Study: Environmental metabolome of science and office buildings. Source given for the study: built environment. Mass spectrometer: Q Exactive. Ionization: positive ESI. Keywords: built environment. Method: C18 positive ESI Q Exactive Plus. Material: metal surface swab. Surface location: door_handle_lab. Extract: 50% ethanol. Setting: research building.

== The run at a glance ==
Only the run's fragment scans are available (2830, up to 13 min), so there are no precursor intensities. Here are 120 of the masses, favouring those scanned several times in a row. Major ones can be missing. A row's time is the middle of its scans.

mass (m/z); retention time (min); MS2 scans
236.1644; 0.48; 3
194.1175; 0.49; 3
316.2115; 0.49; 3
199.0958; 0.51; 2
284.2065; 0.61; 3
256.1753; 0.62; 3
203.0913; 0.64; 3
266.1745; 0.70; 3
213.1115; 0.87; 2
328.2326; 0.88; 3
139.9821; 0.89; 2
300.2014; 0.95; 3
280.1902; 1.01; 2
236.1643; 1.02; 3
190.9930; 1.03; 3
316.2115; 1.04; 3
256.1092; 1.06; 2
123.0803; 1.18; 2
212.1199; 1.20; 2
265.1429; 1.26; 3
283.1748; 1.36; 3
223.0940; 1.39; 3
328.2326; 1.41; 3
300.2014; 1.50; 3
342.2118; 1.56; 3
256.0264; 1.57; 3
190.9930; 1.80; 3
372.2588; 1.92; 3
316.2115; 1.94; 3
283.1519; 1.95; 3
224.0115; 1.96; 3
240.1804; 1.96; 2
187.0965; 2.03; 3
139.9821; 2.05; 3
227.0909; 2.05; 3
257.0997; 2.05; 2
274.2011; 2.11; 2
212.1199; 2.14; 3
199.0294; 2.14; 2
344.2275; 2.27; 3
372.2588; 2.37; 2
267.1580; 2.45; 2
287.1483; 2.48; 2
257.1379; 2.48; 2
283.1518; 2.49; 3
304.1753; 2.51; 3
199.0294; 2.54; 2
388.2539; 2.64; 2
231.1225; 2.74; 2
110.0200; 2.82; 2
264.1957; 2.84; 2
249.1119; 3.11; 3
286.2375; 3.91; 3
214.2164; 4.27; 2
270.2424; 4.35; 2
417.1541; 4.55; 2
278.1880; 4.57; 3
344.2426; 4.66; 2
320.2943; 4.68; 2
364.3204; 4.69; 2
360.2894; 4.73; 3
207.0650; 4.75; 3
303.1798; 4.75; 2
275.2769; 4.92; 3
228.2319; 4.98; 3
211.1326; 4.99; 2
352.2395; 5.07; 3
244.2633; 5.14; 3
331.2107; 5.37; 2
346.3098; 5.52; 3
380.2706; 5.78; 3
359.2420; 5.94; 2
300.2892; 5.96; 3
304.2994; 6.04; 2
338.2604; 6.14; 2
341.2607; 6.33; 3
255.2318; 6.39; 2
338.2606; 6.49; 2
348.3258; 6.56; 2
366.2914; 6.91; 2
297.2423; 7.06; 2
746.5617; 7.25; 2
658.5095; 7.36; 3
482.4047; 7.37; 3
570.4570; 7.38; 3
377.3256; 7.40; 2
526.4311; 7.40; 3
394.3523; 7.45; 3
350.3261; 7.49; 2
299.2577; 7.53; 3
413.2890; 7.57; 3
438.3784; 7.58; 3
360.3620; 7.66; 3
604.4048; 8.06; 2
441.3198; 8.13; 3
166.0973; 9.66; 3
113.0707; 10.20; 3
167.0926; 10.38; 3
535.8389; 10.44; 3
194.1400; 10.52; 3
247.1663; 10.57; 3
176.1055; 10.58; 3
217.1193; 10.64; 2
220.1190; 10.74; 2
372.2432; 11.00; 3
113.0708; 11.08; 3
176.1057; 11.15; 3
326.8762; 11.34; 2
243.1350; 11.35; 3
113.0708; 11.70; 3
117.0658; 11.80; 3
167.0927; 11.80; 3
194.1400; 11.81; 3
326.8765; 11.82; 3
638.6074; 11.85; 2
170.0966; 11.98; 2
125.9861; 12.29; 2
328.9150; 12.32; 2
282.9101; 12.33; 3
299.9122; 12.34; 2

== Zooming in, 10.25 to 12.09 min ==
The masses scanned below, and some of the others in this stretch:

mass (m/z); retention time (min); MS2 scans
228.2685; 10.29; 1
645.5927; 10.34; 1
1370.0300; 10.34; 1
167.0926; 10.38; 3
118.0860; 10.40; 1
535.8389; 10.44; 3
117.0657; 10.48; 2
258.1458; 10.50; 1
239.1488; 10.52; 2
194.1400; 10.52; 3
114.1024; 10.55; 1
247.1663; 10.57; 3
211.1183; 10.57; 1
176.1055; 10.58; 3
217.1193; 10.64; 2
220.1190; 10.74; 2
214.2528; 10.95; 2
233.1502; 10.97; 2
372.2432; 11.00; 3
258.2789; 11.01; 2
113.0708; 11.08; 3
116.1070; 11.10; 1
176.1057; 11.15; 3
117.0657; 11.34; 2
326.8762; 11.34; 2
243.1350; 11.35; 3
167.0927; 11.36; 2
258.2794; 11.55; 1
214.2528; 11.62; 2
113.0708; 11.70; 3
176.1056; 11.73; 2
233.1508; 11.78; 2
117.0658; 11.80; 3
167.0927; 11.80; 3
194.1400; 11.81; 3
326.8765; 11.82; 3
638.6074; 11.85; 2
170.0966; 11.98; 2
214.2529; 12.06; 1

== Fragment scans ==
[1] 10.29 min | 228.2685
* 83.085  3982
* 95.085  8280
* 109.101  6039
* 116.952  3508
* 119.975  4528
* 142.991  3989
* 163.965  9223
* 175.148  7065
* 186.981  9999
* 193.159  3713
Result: Best ion formula, uncertain: C15H34N+. This spectrum alone may not be enough to confirm it. Much of the strong signal is not assigned to this ion.

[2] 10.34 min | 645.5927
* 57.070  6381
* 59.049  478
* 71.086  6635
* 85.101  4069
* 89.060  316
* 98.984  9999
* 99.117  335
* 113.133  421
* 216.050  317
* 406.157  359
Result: Best ion formula, uncertain: C39H82O4P+. Estimated probability 0.67. Likely class: Organic phosphoric acids and derivatives.
Annotated peaks: 113.133 = C8H17+ | 98.984 = H4O4P+ | 85.101 = C6H13+ | 71.086 = C5H11+ | 59.049 = C3H7O+ | 57.070 = C4H9+
Chance of each structure for C39H81O4P [M+H]+: tris(11-methyldodecyl) phosphate, CC(C)CCCCCCCCCCOP(=O)(OCCCCCCCCCCC(C)C)OCCCCCCCCCCC(C)C, p=9% | tritridecyl phosphate, CCCCCCCCCCCCCOP(=O)(OCCCCCCCCCCCCC)OCCCCCCCCCCCCC, p=6% | not listed, p=85%

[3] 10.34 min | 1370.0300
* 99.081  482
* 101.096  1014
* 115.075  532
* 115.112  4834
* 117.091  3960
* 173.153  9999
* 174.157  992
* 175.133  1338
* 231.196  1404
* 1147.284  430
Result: Small ions: 173.153 C10H21O2+, 117.091 C6H13O2+, 115.112 C7H15O+, 115.075 C6H11O2+, 101.096 C6H13O+.

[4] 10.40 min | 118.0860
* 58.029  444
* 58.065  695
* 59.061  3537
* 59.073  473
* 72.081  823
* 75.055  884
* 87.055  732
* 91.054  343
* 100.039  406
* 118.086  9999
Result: The ion is C5H12NO2+.

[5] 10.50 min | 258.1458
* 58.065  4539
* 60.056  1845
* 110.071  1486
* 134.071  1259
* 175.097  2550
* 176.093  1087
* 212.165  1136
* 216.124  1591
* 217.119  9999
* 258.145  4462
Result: The ion is C12H16N7+. Another ion of the same compound would help confirm this. Estimated probability 0.97.
Annotated peaks: 258.145 = C12H16N7+ (precursor) | 217.119 = C10H13N6+ (C2H3N lost) | 216.124 = C11H14N5+ (CH2N2 lost) | 176.093 = C8H10N5+ (C4H6N2 lost) | 175.097 = C9H11N4+ (C3H5N3 lost) | 134.071 = C7H8N3+ | 110.071 = C5H8N3+ | 58.065 = C3H8N+

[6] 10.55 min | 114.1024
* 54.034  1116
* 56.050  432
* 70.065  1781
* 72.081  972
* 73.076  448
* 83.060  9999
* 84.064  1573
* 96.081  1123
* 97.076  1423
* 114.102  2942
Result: C5H12N3+; most likely C5H11N3 as [M+H]+. No structure assigned. Estimated probability 0.94.
Annotated peaks: 114.102 = C5H12N3+ (precursor) | 97.076 = C5H9N2+ (NH3 lost) | 83.060 = C4H7N2+ (CH5N lost) | 73.076 = C3H9N2+ (C2H3N lost) | 72.081 = C4H10N+ (CH2N2 lost) | 70.065 = C4H8N+ (CH4N2 lost) | 56.050 = C3H6N+ (C2H6N2 lost) | 54.034 = C3H4N+ (C2H8N2 lost)

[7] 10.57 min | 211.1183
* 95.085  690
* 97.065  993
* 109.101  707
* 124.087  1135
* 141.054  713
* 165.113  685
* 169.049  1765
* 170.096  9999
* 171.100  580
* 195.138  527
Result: Best ion formula, uncertain: C9H15N4O2+. This spectrum alone may not be enough to confirm it. Much of the strong signal is not assigned to this ion.

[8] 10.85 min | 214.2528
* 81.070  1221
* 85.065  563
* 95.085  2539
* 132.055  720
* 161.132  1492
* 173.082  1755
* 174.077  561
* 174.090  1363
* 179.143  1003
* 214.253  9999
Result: The ion is C14H32N+.

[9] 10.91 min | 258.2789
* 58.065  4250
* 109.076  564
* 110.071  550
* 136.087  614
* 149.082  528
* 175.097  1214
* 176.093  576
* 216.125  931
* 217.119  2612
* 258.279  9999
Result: Best ion formula, uncertain: C16H36NO+.

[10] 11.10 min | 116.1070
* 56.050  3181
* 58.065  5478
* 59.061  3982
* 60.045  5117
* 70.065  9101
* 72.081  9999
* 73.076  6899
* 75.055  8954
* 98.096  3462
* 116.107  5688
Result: The ion is C6H14NO+. Estimated probability 1.00.
Annotated peaks: 116.107 = C6H14NO+ (precursor) | 98.096 = C6H12N+ (H2O lost) | 72.081 = C4H10N+ (C2H4O lost) | 70.065 = C4H8N+ (C2H6O lost) | 60.045 = C2H6NO+ (C4H8 lost) | 58.065 = C3H8N+ (C3H6O lost) | 56.050 = C3H6N+ (C3H8O lost)

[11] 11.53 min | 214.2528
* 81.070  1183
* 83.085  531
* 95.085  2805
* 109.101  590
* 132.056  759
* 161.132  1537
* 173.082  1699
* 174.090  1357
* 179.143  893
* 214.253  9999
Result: The ion is C14H32N+.

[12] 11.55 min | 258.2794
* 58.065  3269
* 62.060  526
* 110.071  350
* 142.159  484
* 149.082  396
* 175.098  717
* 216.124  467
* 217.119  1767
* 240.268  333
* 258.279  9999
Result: Best ion formula, uncertain: C16H36NO+. Estimated probability 0.80.
Annotated peaks: 258.279 = C16H36NO+ (precursor) | 240.268 = C16H34N+ (H2O lost) | 142.159 = C9H20N+ | 62.060 = C2H8NO+ | 58.065 = C3H8N+

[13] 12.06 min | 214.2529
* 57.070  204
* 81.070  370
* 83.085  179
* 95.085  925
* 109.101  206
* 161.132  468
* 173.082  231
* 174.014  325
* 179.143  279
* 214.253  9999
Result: Best ion formula, uncertain: C14H32N+.

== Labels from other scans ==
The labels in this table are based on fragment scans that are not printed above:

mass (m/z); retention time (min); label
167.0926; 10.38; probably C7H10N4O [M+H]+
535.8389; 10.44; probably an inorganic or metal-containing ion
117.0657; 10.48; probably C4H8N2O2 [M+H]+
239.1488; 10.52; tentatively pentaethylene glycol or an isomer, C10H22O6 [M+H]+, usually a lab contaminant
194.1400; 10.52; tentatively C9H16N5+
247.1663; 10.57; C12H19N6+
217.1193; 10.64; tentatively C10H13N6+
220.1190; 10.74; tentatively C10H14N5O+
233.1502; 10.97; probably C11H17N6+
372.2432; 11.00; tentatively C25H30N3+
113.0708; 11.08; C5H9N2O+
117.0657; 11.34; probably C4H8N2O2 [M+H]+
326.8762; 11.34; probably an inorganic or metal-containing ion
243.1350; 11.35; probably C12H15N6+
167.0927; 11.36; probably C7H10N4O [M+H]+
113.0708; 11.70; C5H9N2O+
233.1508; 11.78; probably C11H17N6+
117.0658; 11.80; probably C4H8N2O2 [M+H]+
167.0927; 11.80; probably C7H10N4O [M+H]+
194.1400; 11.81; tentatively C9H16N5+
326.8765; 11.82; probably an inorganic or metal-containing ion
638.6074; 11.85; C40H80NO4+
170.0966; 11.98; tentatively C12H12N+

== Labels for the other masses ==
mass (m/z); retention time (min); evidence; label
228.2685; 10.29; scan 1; tentatively C15H34N+ (the spectrum may be mixed)
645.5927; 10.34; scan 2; tentatively C39H82O4P+
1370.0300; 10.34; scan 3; unknown
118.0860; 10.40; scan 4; probably C5H12NO2+
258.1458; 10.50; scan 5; probably C12H16N7+
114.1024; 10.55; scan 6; probably C5H11N3 [M+H]+
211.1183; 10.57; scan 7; tentatively C9H15N4O2+ (the spectrum may be mixed)
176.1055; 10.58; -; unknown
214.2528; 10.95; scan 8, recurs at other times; probably C14H32N+ (perhaps background, or a peak's tail)
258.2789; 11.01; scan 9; tentatively C16H36NO+
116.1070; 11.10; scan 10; C6H14NO+
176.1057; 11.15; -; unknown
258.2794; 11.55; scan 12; tentatively C16H36NO+
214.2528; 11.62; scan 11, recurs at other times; probably C14H32N+ (perhaps background, or a peak's tail)
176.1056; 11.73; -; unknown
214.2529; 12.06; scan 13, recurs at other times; tentatively C14H32N+ (perhaps background, or a peak's tail)